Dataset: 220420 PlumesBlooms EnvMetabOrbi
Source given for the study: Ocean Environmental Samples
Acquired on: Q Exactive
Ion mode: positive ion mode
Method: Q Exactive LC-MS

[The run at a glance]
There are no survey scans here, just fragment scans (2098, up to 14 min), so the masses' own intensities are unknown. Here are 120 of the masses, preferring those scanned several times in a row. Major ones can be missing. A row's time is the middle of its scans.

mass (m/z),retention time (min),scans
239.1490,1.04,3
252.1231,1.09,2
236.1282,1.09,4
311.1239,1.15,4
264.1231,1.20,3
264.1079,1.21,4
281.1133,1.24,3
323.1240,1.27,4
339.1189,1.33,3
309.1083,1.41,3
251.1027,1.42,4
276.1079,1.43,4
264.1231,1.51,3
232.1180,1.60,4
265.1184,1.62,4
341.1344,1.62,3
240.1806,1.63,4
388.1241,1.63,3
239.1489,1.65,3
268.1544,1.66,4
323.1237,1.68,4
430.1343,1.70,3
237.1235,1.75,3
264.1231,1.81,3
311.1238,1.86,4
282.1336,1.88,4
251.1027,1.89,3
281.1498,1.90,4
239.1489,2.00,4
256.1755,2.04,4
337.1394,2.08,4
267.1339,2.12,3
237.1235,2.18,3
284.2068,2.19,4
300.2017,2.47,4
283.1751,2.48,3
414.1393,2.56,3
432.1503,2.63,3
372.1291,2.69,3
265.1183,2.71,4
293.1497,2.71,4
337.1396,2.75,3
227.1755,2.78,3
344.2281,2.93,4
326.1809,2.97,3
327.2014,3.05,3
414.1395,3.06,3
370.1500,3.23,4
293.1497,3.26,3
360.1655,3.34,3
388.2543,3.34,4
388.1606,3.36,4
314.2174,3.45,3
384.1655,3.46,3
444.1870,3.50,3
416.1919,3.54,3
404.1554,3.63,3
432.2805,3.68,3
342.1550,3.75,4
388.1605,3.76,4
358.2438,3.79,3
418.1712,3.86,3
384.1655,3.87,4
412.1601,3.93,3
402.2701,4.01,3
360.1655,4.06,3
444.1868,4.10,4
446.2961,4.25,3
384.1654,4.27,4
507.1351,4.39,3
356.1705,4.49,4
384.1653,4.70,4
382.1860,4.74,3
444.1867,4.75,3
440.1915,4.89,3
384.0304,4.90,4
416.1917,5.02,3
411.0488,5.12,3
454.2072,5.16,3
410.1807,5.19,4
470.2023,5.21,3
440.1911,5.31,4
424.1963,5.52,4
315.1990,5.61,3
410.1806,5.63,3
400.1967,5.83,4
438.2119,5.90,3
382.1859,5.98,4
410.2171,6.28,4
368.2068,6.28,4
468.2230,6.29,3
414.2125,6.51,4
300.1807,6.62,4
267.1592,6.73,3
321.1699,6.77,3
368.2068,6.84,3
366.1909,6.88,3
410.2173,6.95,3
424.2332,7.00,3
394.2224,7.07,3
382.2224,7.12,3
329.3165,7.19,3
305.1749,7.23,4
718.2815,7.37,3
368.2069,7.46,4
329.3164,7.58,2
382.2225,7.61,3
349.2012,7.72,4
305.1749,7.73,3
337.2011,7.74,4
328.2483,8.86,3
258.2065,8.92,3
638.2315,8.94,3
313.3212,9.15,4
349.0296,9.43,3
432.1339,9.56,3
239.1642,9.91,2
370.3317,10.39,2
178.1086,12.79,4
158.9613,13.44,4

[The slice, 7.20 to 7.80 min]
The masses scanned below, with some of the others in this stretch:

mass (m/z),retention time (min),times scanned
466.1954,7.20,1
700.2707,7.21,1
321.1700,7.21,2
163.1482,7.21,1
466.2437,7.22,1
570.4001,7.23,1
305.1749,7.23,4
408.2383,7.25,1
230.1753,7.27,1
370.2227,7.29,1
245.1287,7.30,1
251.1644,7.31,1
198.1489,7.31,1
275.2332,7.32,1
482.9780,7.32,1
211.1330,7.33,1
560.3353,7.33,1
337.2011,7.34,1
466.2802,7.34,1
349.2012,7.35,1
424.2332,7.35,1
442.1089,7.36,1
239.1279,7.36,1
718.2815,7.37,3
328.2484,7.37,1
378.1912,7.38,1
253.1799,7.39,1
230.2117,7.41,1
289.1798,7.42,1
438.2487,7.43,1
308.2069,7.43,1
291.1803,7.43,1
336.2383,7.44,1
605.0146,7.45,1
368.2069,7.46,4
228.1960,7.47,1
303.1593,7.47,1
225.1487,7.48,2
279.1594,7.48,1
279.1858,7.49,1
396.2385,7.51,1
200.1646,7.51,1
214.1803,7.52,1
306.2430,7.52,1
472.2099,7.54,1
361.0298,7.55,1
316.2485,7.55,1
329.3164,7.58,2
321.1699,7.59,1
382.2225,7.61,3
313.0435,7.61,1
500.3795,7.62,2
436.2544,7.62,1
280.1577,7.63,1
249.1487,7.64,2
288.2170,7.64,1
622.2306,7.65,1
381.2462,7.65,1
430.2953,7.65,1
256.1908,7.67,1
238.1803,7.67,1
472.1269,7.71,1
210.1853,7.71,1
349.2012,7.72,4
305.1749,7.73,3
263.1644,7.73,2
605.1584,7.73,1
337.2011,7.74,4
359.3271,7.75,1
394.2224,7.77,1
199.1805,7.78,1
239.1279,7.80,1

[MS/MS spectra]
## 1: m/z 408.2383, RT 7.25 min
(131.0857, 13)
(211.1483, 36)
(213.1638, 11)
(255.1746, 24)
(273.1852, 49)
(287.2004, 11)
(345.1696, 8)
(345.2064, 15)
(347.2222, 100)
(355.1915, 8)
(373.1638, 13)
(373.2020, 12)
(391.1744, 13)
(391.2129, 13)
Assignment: Ion C22H34NO6+, likely [M+NH4]+ of C22H30O6; structure open.
Assigned peaks: 391.2129 C22H31O6+ loss of NH3 | 373.2020 C22H29O5+ loss of H2O + NH3 | 355.1915 C22H27O4+ loss of 2 H2O + NH3 | 347.2222 C21H31O4+ loss of CH3NO2 | 345.2064 C21H29O4+ loss of CH5NO2 | 345.1696 C20H25O5+ | 287.2004 C19H27O2+ loss of C3H7NO4 | 273.1852 C18H25O2+ loss of C4H9NO4 | 255.1746 C18H23O+ loss of C4H11NO5 | 213.1638 C16H21+ loss of C6H13NO6 | 211.1483 C16H19+ loss of C6H15NO6 | 131.0857 C10H11+

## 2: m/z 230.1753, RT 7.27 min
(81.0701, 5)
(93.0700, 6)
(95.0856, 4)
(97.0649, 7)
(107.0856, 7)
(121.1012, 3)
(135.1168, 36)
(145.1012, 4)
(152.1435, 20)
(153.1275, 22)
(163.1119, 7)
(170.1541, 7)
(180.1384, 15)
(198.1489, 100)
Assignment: The ion is C12H24NO3+.
Assigned peaks: 198.1489 C11H20NO2+ loss of CH4O | 180.1384 C11H18NO+ | 170.1541 C10H20NO+ loss of C2H4O2 | 163.1119 C11H15O+ | 153.1275 C10H17O+ loss of C2H7NO2 | 152.1435 C10H18N+ loss of C2H6O3 | 135.1168 C10H15+ | 107.0856 C8H11+ | 97.0649 C6H9O+ loss of C6H15NO2 | 95.0856 C7H11+ loss of C5H13NO3 | 93.0700 C7H9+ | 81.0701 C6H9+ loss of C6H15NO3

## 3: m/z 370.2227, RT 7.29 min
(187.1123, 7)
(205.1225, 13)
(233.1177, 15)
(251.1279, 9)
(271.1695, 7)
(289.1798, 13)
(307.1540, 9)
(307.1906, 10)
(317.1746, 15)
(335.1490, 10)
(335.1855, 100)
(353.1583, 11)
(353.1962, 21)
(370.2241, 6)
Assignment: Ion C19H32NO6+, likely [M+NH4]+ of C19H28O6; structure open.
Assigned peaks: 370.2241 C19H32NO6+ precursor | 353.1962 C19H29O6+ loss of NH3 | 335.1855 C19H27O5+ loss of H2O + NH3 | 317.1746 C19H25O4+ loss of 2 H2O + NH3 | 307.1906 C18H27O4+ loss of CH5NO2 | 307.1540 C17H23O5+ | 289.1798 C18H25O3+ | 271.1695 C18H23O2+ | 251.1279 C14H19O4+ loss of C5H13NO2 | 205.1225 C13H17O2+ loss of C6H15NO4 | 187.1123 C13H15O+

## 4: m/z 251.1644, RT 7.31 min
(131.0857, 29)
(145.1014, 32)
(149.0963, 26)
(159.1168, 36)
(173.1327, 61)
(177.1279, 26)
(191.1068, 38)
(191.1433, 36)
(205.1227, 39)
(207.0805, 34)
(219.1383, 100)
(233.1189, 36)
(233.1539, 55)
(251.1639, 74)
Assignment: Ion C15H23O3+, likely [M+H]+ of C15H22O3; structure open.
Assigned peaks: 251.1639 C15H23O3+ precursor | 233.1539 C15H21O2+ loss of H2O | 219.1383 C14H19O2+ loss of CH4O | 205.1227 C13H17O2+ loss of C2H6O | 191.1433 C13H19O+ loss of C2H4O2 | 191.1068 C12H15O2+ loss of C3H8O | 177.1279 C12H17O+ loss of C3H6O2 | 173.1327 C13H17+ loss of C2H6O3 | 159.1168 C12H15+ loss of C3H8O3 | 149.0963 C10H13O+ loss of C5H10O2 | 145.1014 C11H13+ loss of C4H10O3 | 131.0857 C10H11+ loss of C5H12O3

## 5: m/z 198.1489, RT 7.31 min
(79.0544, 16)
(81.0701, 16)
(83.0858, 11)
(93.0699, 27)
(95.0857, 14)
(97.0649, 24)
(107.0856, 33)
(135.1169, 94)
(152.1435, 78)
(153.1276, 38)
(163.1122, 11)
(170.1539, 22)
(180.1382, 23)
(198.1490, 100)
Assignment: The ion is C11H20NO2+.
Assigned peaks: 198.1490 C11H20NO2+ precursor | 180.1382 C11H18NO+ loss of H2O | 170.1539 C10H20NO+ loss of CO | 163.1122 C11H15O+ loss of H2O + NH3 | 153.1276 C10H17O+ loss of CH3NO | 152.1435 C10H18N+ loss of CH2O2 | 135.1169 C10H15+ loss of CH5NO2 | 107.0856 C8H11+ loss of C3H9NO2 | 97.0649 C6H9O+ loss of C5H11NO | 95.0857 C7H11+ loss of C4H9NO2 | 93.0699 C7H9+ loss of C4H11NO2 | 83.0858 C6H11+ loss of C5H9NO2 | 81.0701 C6H9+ loss of C5H11NO2 | 79.0544 C6H7+ loss of C5H13NO2

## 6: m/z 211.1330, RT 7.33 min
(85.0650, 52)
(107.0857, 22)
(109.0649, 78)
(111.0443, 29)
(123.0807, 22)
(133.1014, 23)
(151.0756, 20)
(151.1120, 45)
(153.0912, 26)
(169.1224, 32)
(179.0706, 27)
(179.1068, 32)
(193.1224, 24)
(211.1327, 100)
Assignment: The ion is C12H19O3+.
Assigned peaks: 211.1327 C12H19O3+ precursor | 193.1224 C12H17O2+ loss of H2O | 179.1068 C11H15O2+ loss of CH4O | 169.1224 C10H17O2+ loss of C2H2O | 153.0912 C9H13O2+ loss of C3H6O | 151.1120 C10H15O+ loss of C2H4O2 | 151.0756 C9H11O2+ loss of C3H8O | 133.1014 C10H13+ loss of C2H6O3 | 123.0807 C8H11O+ loss of C4H8O2 | 111.0443 C6H7O2+ loss of C6H12O | 109.0649 C7H9O+ loss of C5H10O2 | 107.0857 C8H11+ loss of C4H8O3 | 85.0650 C5H9O+ loss of C7H10O2

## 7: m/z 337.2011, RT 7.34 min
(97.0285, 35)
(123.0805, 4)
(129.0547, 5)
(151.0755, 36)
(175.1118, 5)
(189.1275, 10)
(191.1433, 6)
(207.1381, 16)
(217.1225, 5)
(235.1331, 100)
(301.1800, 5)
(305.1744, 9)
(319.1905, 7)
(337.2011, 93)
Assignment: Ion C19H29O5+, likely [M+H]+ of C19H28O5; structure open.
Assigned peaks: 337.2011 C19H29O5+ precursor | 319.1905 C19H27O4+ loss of H2O | 305.1744 C18H25O4+ loss of CH4O | 301.1800 C19H25O3+ loss of 2 H2O | 235.1331 C14H19O3+ loss of C5H10O2 | 217.1225 C14H17O2+ loss of C5H12O3 | 207.1381 C13H19O2+ loss of C6H10O3 | 191.1433 C13H19O+ loss of C6H10O4 | 189.1275 C13H17O+ loss of C6H12O4 | 175.1118 C12H15O+ loss of C7H14O4 | 151.0755 C9H11O2+ loss of C10H18O3 | 129.0547 C6H9O3+ | 123.0805 C8H11O+ | 97.0285 C5H5O2+

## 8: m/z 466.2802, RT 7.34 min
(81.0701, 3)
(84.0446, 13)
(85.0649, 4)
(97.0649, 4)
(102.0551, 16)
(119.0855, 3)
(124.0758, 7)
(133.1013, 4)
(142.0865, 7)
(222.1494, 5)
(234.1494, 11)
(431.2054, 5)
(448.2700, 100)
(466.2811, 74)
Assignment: The ion is C25H40NO7+.
Assigned peaks: 466.2811 C25H40NO7+ precursor | 448.2700 C25H38NO6+ loss of H2O | 234.1494 C14H20NO2+ | 222.1494 C13H20NO2+ | 142.0865 C7H12NO2+ | 124.0758 C7H10NO+ | 102.0551 C4H8NO2+ | 97.0649 C6H9O+ | 84.0446 C4H6NO+

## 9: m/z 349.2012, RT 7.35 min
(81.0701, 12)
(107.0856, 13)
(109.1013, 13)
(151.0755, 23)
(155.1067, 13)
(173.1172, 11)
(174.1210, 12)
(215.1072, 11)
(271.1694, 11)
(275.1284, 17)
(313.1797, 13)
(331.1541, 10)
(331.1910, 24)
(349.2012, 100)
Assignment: The ion is C20H29O5+.
Assigned peaks: 349.2012 C20H29O5+ precursor | 331.1910 C20H27O4+ loss of H2O | 313.1797 C20H25O3+ loss of 2 H2O | 275.1284 C16H19O4+ loss of C4H10O | 271.1694 C18H23O2+ loss of C2H6O3 | 215.1072 C14H15O2+ loss of C6H14O3 | 173.1172 C9H17O3+ loss of C11H12O2 | 155.1067 C9H15O2+ loss of C11H14O3 | 151.0755 C9H11O2+ loss of C11H18O3 | 109.1013 C8H13+ | 107.0856 C8H11+ | 81.0701 C6H9+

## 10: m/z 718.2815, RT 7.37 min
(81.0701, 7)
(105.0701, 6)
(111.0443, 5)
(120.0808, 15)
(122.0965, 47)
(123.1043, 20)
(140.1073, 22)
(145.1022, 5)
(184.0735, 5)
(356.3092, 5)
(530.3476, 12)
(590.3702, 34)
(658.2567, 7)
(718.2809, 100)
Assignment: Low-mass fragments fit 140.1073 C8H14NO+, 122.0965 C8H12N+, 120.0808 C8H10N+, 111.0443 C6H7O2+, 105.0701 C8H9+, 81.0701 C6H9+. No confident formula. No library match.

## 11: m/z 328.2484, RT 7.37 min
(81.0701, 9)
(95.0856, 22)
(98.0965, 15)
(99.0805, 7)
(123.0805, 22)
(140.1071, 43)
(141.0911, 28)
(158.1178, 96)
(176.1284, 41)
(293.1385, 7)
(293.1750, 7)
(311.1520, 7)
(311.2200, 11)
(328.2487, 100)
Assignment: The ion is C18H34NO4+.
Assigned peaks: 328.2487 C18H34NO4+ precursor | 176.1284 C8H18NO3+ loss of C10H16O | 158.1178 C8H16NO2+ loss of C10H18O2 | 141.0911 C8H13O2+ loss of C10H21NO2 | 140.1071 C8H14NO+ loss of C10H20O3 | 123.0805 C8H11O+ | 99.0805 C6H11O+ | 98.0965 C6H12N+ | 95.0856 C7H11+ | 81.0701 C6H9+

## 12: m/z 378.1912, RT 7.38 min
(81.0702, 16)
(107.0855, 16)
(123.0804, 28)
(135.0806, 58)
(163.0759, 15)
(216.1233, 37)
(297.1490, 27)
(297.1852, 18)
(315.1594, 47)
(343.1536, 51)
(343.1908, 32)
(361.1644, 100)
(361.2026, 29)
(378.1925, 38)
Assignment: The ion is C20H28NO6+. Another ion of the same compound would help confirm this.
Assigned peaks: 378.1925 C20H28NO6+ precursor | 361.1644 C20H25O6+ loss of NH3 | 343.1536 C20H23O5+ loss of H2O + NH3 | 315.1594 C19H23O4+ loss of CH5NO2 | 297.1490 C19H21O3+ | 216.1233 C10H18NO4+ loss of C10H10O2 | 163.0759 C10H11O2+ | 135.0806 C9H11O+ | 123.0804 C8H11O+ | 107.0855 C8H11+ | 81.0702 C6H9+

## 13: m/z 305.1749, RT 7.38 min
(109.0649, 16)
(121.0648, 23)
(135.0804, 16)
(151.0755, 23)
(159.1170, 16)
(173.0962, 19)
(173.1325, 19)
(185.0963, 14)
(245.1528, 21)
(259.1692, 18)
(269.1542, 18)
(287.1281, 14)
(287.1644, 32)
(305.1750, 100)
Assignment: The ion is C18H25O4+.
Assigned peaks: 305.1750 C18H25O4+ precursor | 287.1644 C18H23O3+ loss of H2O | 269.1542 C18H21O2+ loss of 2 H2O | 259.1692 C17H23O2+ loss of CH2O2 | 245.1528 C16H21O2+ loss of C2H4O2 | 185.0963 C13H13O+ loss of C5H12O3 | 173.1325 C13H17+ loss of C5H8O4 | 173.0962 C12H13O+ loss of C6H12O3 | 159.1170 C12H15+ loss of C6H10O4 | 151.0755 C9H11O2+ loss of C9H14O2 | 135.0804 C9H11O+ loss of C9H14O3 | 121.0648 C8H9O+ loss of C10H16O3 | 109.0649 C7H9O+ loss of C11H16O3

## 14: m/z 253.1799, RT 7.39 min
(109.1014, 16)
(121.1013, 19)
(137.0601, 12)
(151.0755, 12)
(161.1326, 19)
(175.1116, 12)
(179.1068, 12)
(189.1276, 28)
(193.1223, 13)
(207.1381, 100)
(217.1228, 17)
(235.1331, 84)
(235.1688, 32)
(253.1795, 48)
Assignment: Ion C15H25O3+, likely [M+H]+ of C15H24O3; structure open.
Assigned peaks: 253.1795 C15H25O3+ precursor | 235.1688 C15H23O2+ loss of H2O | 207.1381 C13H19O2+ loss of C2H6O | 193.1223 C12H17O2+ loss of C3H8O | 189.1276 C13H17O+ | 179.1068 C11H15O2+ loss of C4H10O | 175.1116 C12H15O+ | 161.1326 C12H17+ loss of C3H8O3 | 151.0755 C9H11O2+ loss of C6H14O | 137.0601 C8H9O2+ loss of C7H16O | 121.1013 C9H13+ loss of C6H12O3 | 109.1014 C8H13+ loss of C7H12O3

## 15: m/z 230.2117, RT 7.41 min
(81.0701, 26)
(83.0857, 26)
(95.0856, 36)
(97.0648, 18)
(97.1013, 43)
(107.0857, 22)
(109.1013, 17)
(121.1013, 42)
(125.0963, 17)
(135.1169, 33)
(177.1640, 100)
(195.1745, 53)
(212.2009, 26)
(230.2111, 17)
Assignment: The ion is C13H28NO2+. Likely class: Fatty Acyls.
Assigned peaks: 230.2111 C13H28NO2+ precursor | 212.2009 C13H26NO+ loss of H2O | 195.1745 C13H23O+ loss of H2O + NH3 | 177.1640 C13H21+ loss of 2 H2O + NH3 | 135.1169 C10H15+ | 125.0963 C8H13O+ | 121.1013 C9H13+ | 109.1013 C8H13+ | 107.0857 C8H11+ | 97.1013 C7H13+ loss of C6H15NO2 | 97.0648 C6H9O+ | 95.0856 C7H11+ | 83.0857 C6H11+ loss of C7H17NO2 | 81.0701 C6H9+

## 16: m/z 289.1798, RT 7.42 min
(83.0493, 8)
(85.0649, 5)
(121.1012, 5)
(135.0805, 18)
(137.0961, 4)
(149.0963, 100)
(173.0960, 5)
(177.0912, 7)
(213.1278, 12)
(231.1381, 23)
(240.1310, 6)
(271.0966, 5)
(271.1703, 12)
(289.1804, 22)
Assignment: The ion is C18H25O3+.
Assigned peaks: 289.1804 C18H25O3+ precursor | 271.1703 C18H23O2+ loss of H2O | 231.1381 C15H19O2+ loss of C3H6O | 213.1278 C15H17O+ loss of C3H8O2 | 177.0912 C11H13O2+ loss of C7H12O | 173.0960 C12H13O+ loss of C6H12O2 | 149.0963 C10H13O+ loss of C8H12O2 | 137.0961 C9H13O+ loss of C9H12O2 | 135.0805 C9H11O+ loss of C9H14O2 | 121.1012 C9H13+ loss of C9H12O3 | 85.0649 C5H9O+ | 83.0493 C5H7O+

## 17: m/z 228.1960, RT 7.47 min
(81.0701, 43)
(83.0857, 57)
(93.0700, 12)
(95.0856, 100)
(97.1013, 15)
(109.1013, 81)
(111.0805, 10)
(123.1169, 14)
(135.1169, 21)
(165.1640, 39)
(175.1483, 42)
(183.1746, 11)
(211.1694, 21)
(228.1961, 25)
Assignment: The ion is C13H26NO2+. Likely class: Fatty Acyls.
Assigned peaks: 228.1961 C13H26NO2+ precursor | 211.1694 C13H23O2+ loss of NH3 | 183.1746 C12H23O+ loss of CH3NO | 175.1483 C13H19+ loss of 2 H2O + NH3 | 165.1640 C12H21+ loss of CH5NO2 | 135.1169 C10H15+ | 123.1169 C9H15+ loss of C4H11NO2 | 111.0805 C7H11O+ loss of C6H15NO | 109.1013 C8H13+ loss of C5H13NO2 | 97.1013 C7H13+ loss of C6H13NO2 | 95.0856 C7H11+ loss of C6H15NO2 | 93.0700 C7H9+ | 83.0857 C6H11+ loss of C7H15NO2 | 81.0701 C6H9+ loss of C7H17NO2

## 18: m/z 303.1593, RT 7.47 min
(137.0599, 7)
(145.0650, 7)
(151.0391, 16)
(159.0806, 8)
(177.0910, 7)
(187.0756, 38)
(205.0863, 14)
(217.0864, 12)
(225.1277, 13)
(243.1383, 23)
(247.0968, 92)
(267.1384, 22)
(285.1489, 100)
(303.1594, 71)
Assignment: The ion is C18H23O4+.
Assigned peaks: 303.1594 C18H23O4+ precursor | 285.1489 C18H21O3+ loss of H2O | 267.1384 C18H19O2+ loss of 2 H2O | 247.0968 C14H15O4+ loss of C4H8 | 243.1383 C16H19O2+ loss of C2H4O2 | 225.1277 C16H17O+ loss of C2H6O3 | 217.0864 C13H13O3+ loss of C5H10O | 205.0863 C12H13O3+ loss of C6H10O | 187.0756 C12H11O2+ loss of C6H12O2 | 177.0910 C11H13O2+ loss of C7H10O2 | 159.0806 C11H11O+ loss of C7H12O3 | 151.0391 C8H7O3+ loss of C10H16O | 145.0650 C10H9O+ loss of C8H14O3 | 137.0599 C8H9O2+ loss of C10H14O2

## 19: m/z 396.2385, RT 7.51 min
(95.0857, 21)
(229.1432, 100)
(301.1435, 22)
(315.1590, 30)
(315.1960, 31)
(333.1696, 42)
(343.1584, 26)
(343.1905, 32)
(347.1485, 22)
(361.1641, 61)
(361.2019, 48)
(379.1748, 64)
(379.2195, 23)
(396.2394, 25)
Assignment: Ion C21H34NO6+, likely [M+NH4]+ of C21H30O6; structure open.
Assigned peaks: 396.2394 C21H34NO6+ precursor | 361.2019 C21H29O5+ loss of H2O + NH3 | 343.1905 C21H27O4+ loss of 2 H2O + NH3 | 333.1696 C19H25O5+ | 315.1960 C20H27O3+ | 315.1590 C19H23O4+ | 301.1435 C18H21O4+ | 229.1432 C12H21O4+ loss of C9H13NO2 | 95.0857 C7H11+

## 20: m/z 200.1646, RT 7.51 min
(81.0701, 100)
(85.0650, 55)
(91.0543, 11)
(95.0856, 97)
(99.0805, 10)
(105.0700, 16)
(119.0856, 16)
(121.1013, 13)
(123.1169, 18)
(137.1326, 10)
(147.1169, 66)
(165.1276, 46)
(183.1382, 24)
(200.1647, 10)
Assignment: The ion is C11H22NO2+.
Assigned peaks: 200.1647 C11H22NO2+ precursor | 183.1382 C11H19O2+ loss of NH3 | 165.1276 C11H17O+ loss of H2O + NH3 | 147.1169 C11H15+ loss of 2 H2O + NH3 | 137.1326 C10H17+ loss of CH5NO2 | 123.1169 C9H15+ loss of C2H7NO2 | 121.1013 C9H13+ | 119.0856 C9H11+ | 105.0700 C8H9+ | 99.0805 C6H11O+ loss of C5H11NO | 95.0856 C7H11+ loss of C4H11NO2 | 91.0543 C7H7+ | 85.0650 C5H9O+ loss of C6H13NO | 81.0701 C6H9+ loss of C5H13NO2

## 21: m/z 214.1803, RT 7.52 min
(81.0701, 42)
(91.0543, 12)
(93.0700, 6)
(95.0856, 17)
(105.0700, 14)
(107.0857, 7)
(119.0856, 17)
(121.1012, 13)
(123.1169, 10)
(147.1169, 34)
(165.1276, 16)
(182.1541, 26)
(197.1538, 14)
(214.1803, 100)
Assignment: The ion is C12H24NO2+.
Assigned peaks: 214.1803 C12H24NO2+ precursor | 197.1538 C12H21O2+ loss of NH3 | 182.1541 C11H20NO+ loss of CH4O | 165.1276 C11H17O+ | 147.1169 C11H15+ | 123.1169 C9H15+ loss of C3H9NO2 | 121.1012 C9H13+ | 119.0856 C9H11+ | 107.0857 C8H11+ | 105.0700 C8H9+ | 95.0856 C7H11+ loss of C5H13NO2 | 93.0700 C7H9+ | 91.0543 C7H7+ | 81.0701 C6H9+ loss of C6H15NO2

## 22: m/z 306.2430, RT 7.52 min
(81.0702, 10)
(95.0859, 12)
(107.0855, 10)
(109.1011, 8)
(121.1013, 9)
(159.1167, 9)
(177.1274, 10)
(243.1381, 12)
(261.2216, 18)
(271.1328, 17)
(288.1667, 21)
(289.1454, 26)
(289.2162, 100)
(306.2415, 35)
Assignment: The ion is C19H32NO2+.
Assigned peaks: 306.2415 C19H32NO2+ precursor | 289.2162 C19H29O2+ loss of NH3 | 261.2216 C18H29O+ loss of CH3NO | 177.1274 C12H17O+ loss of C7H15NO | 159.1167 C12H15+ loss of C7H17NO2 | 121.1013 C9H13+ loss of C10H19NO2 | 109.1011 C8H13+ loss of C11H19NO2 | 107.0855 C8H11+ loss of C11H21NO2 | 95.0859 C7H11+ | 81.0702 C6H9+

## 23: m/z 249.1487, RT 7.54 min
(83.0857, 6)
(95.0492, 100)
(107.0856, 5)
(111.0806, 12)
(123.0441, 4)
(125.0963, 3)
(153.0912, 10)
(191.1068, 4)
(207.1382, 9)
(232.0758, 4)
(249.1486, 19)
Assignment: The ion is C15H21O3+.
Assigned peaks: 249.1486 C15H21O3+ precursor | 207.1382 C13H19O2+ loss of C2H2O | 153.0912 C9H13O2+ loss of C6H8O | 111.0806 C7H11O+ loss of C8H10O2 | 107.0856 C8H11+ loss of C7H10O3 | 95.0492 C6H7O+ loss of C9H14O2 | 83.0857 C6H11+ loss of C9H10O3

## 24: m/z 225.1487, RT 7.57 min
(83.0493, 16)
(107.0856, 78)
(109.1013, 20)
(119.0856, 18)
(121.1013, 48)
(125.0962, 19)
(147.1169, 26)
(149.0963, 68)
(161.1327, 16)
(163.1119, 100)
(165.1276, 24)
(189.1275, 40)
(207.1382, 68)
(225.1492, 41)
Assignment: Ion C13H21O3+, likely [M+H]+ of C13H20O3; structure open.
Assigned peaks: 225.1492 C13H21O3+ precursor | 207.1382 C13H19O2+ loss of H2O | 189.1275 C13H17O+ loss of 2 H2O | 165.1276 C11H17O+ loss of C2H4O2 | 163.1119 C11H15O+ loss of C2H6O2 | 161.1327 C12H17+ loss of CH2O2 + H2O | 149.0963 C10H13O+ loss of C3H8O2 | 147.1169 C11H15+ loss of C2H6O3 | 125.0962 C8H13O+ loss of C5H8O2 | 121.1013 C9H13+ loss of C4H8O3 | 119.0856 C9H11+ loss of C4H10O3 | 109.1013 C8H13+ loss of C5H8O3 | 107.0856 C8H11+ loss of C5H10O3 | 83.0493 C5H7O+ loss of C8H14O2

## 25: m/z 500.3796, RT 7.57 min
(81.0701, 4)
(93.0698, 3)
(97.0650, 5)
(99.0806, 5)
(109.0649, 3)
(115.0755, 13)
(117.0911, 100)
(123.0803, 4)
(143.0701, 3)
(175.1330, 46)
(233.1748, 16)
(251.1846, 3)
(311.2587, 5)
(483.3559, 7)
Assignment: Likely PPG (8), CC(O)COC(C)COC(C)COC(C)COC(C)COC(C)COC(C)COC(C)CO (C24H50O9, [M+NH4]+). Likely class: Organooxygen compounds.
Structure candidates for C24H50O9 [M+NH4]+, most likely first: PPG (8), CC(O)COC(C)COC(C)COC(C)COC(C)COC(C)COC(C)COC(C)CO (74%) | OCCCOCCCOCCCOCCCOCCCOCCCOCCCOCCCO (5%) | CC(O)COC(C)COC(C)COC(C)COCC(C)OCC(C)OCC(C)OCC(C)O (4%) | not listed (17%)
Assigned peaks: 233.1748 C12H25O4+ | 175.1330 C9H19O3+ | 117.0911 C6H13O2+ | 115.0755 C6H11O2+ | 99.0806 C6H11O+ | 97.0650 C6H9O+

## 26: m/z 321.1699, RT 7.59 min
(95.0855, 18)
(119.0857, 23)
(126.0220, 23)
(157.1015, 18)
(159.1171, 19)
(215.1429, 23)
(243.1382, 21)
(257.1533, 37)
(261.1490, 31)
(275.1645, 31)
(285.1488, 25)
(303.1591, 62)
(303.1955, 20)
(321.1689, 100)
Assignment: Ion C18H25O5+, likely [M+H]+ of C18H24O5; structure open.
Assigned peaks: 321.1689 C18H25O5+ precursor | 303.1591 C18H23O4+ loss of H2O | 285.1488 C18H21O3+ loss of 2 H2O | 275.1645 C17H23O3+ loss of CH2O2 | 261.1490 C16H21O3+ loss of C2H4O2 | 257.1533 C17H21O2+ loss of CH2O2 + H2O | 243.1382 C16H19O2+ loss of C2H6O3 | 215.1429 C15H19O+ loss of C3H6O4 | 159.1171 C12H15+ loss of C6H10O5 | 157.1015 C12H13+ loss of C6H12O5 | 119.0857 C9H11+ | 95.0855 C7H11+

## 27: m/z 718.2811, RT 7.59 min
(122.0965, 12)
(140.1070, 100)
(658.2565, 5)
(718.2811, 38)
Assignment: Low-mass fragments fit 140.1070 C8H14NO+, 122.0965 C8H12N+. No confident formula. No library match.

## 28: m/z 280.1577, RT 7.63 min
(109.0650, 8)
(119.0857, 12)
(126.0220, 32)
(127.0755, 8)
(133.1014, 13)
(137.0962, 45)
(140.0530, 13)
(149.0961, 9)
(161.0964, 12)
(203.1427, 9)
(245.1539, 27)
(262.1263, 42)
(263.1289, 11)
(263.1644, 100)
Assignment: The ion is C12H26NO4S+. Some main peaks are unassigned, so the spectrum may be mixed.

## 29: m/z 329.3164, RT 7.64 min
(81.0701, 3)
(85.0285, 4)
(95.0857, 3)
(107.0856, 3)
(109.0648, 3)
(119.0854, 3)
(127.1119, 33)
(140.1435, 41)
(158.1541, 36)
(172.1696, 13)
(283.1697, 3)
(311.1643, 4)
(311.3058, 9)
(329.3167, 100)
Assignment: Ion formula probably C19H41N2O2+.
Assigned peaks: 329.3167 C19H41N2O2+ precursor | 311.3058 C19H39N2O+ loss of H2O | 172.1696 C10H22NO+ loss of C9H19NO | 158.1541 C9H20NO+ loss of C10H21NO | 140.1435 C9H18N+ loss of C10H23NO2 | 127.1119 C8H15O+ | 119.0854 C9H11+ | 109.0648 C7H9O+ | 107.0856 C8H11+ | 95.0857 C7H11+ | 85.0285 C4H5O2+ | 81.0701 C6H9+

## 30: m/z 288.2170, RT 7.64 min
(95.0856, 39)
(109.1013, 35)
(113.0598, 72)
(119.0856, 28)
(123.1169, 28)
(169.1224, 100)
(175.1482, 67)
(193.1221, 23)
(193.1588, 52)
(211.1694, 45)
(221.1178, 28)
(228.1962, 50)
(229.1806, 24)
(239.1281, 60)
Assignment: The ion is C15H30NO4+.
Assigned peaks: 229.1806 C13H25O3+ loss of C2H5NO | 228.1962 C13H26NO2+ loss of C2H4O2 | 211.1694 C13H23O2+ loss of C2H7NO2 | 193.1588 C13H21O+ | 193.1221 C12H17O2+ | 175.1482 C13H19+ | 169.1224 C10H17O2+ loss of C5H13NO2 | 123.1169 C9H15+ loss of C6H15NO4 | 119.0856 C9H11+ | 113.0598 C6H9O2+ loss of C9H21NO2 | 109.1013 C8H13+ loss of C7H17NO4 | 95.0856 C7H11+ loss of C8H19NO4

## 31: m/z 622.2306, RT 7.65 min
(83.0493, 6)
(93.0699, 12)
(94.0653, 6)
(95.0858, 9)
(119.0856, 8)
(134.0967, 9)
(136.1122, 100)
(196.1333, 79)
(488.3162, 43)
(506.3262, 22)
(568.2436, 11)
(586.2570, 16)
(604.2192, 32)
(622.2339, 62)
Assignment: Losses from the precursor: H2O to 604.2192. Low-mass fragments fit 136.1122 C9H14N+, 134.0967 C9H12N+, 119.0856 C9H11+, 95.0858 C7H11+, 94.0653 C6H8N+, 93.0699 C7H9+, 83.0493 C5H7O+. No confident formula. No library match.

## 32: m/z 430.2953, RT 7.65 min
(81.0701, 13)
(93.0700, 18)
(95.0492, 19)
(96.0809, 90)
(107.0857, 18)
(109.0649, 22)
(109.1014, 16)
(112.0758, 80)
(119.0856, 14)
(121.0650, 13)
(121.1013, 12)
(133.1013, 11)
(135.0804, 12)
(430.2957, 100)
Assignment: The ion is C26H40NO4+.
Assigned peaks: 430.2957 C26H40NO4+ precursor | 135.0804 C9H11O+ | 133.1013 C10H13+ | 121.1013 C9H13+ | 121.0650 C8H9O+ | 119.0856 C9H11+ | 112.0758 C6H10NO+ | 109.1014 C8H13+ | 109.0649 C7H9O+ | 107.0857 C8H11+ | 96.0809 C6H10N+ | 95.0492 C6H7O+ | 93.0700 C7H9+ | 81.0701 C6H9+

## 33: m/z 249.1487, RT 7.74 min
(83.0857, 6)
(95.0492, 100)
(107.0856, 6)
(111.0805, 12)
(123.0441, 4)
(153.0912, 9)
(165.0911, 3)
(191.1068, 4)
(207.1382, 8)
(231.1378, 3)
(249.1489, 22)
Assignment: The ion is C15H21O3+.
Assigned peaks: 249.1489 C15H21O3+ precursor | 207.1382 C13H19O2+ loss of C2H2O | 191.1068 C12H15O2+ loss of C3H6O | 153.0912 C9H13O2+ loss of C6H8O | 111.0805 C7H11O+ loss of C8H10O2 | 107.0856 C8H11+ loss of C7H10O3 | 95.0492 C6H7O+ loss of C9H14O2 | 83.0857 C6H11+ loss of C9H10O3

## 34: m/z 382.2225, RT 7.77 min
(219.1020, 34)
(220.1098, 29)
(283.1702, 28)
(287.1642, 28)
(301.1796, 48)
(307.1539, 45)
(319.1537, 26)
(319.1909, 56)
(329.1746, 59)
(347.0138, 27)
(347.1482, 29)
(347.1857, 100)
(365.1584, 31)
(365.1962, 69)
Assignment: Ion C20H32NO6+, likely [M+NH4]+ of C20H28O6; structure open.
Assigned peaks: 365.1962 C20H29O6+ loss of NH3 | 347.1857 C20H27O5+ loss of H2O + NH3 | 329.1746 C20H25O4+ loss of 2 H2O + NH3 | 319.1909 C19H27O4+ loss of CH5NO2 | 319.1537 C18H23O5+ | 307.1539 C17H23O5+ loss of C3H9NO | 301.1796 C19H25O3+ | 287.1642 C18H23O3+ | 283.1702 C19H23O2+ | 220.1098 C13H16O3+• | 219.1020 C13H15O3+ loss of C7H17NO3

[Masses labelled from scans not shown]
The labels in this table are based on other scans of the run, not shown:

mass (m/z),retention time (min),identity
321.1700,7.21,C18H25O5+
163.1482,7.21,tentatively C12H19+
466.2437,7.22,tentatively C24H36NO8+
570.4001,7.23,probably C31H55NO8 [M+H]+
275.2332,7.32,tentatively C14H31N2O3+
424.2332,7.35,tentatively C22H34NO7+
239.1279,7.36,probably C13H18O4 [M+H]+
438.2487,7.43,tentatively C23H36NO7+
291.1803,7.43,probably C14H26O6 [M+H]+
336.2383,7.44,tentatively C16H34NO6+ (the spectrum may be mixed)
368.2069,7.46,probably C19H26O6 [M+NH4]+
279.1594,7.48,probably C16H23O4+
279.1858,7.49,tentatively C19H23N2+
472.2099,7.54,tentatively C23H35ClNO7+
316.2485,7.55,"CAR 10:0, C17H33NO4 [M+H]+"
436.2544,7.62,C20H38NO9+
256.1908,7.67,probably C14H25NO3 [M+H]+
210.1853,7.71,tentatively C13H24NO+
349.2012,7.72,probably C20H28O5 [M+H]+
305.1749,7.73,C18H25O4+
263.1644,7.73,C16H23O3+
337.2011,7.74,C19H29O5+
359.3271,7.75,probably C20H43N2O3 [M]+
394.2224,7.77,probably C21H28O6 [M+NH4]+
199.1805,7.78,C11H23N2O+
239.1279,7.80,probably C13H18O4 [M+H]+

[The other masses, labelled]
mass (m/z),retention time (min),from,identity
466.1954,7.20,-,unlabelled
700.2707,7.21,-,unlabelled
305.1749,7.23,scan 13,C18H25O4+
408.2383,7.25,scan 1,probably C22H30O6 [M+NH4]+
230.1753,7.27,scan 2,C12H24NO3+
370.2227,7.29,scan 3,probably C19H28O6 [M+NH4]+
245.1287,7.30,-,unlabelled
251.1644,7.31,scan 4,probably C15H22O3 [M+H]+
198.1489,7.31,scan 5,C11H20NO2+
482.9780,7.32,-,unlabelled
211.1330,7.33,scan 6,C12H19O3+
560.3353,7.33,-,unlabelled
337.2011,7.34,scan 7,probably C19H28O5 [M+H]+
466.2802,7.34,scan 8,C25H40NO7+
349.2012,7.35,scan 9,C20H29O5+
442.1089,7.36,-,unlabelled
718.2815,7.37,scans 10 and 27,unlabelled
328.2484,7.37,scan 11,C18H34NO4+
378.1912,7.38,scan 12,probably C20H28NO6+
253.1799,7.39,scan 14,probably C15H24O3 [M+H]+
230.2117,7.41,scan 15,C13H28NO2+
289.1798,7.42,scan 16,C18H25O3+
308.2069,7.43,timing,probably [M+NH4]+ of the molecule that gives 291.1803 (C14H26O6)
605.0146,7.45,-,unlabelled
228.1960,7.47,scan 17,C13H26NO2+
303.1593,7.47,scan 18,C18H23O4+
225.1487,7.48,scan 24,probably C13H20O3 [M+H]+
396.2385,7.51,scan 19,probably C21H30O6 [M+NH4]+
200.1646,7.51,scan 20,C11H22NO2+
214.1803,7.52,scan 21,C12H24NO2+
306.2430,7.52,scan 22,C19H32NO2+
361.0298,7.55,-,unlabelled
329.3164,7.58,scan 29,tentatively C19H41N2O2+
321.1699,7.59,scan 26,probably C18H24O5 [M+H]+
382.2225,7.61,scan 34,probably C20H28O6 [M+NH4]+
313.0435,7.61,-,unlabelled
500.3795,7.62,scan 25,"likely PPG (8), C24H50O9 [M+NH4]+, usually a lab contaminant"
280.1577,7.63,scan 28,probably C12H26NO4S+ (the spectrum may be mixed)
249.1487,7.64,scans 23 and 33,C15H21O3+
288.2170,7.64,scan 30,C15H30NO4+
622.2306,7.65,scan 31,unlabelled
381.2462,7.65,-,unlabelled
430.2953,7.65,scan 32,C26H40NO4+
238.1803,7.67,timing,probably [M+H-H2O]+ of the molecule that gives 256.1908 (C14H25NO3)
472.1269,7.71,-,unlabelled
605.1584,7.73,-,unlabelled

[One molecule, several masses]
- At 7.43 min, 2 masses probably come from one molecule, C14H26O6: 291.1803 [M+H]+ and 308.2069 [M+NH4]+.
- At 7.67 min, 2 masses probably come from one molecule, C14H25NO3: 256.1908 [M+H]+ and 238.1803 [M+H-H2O]+.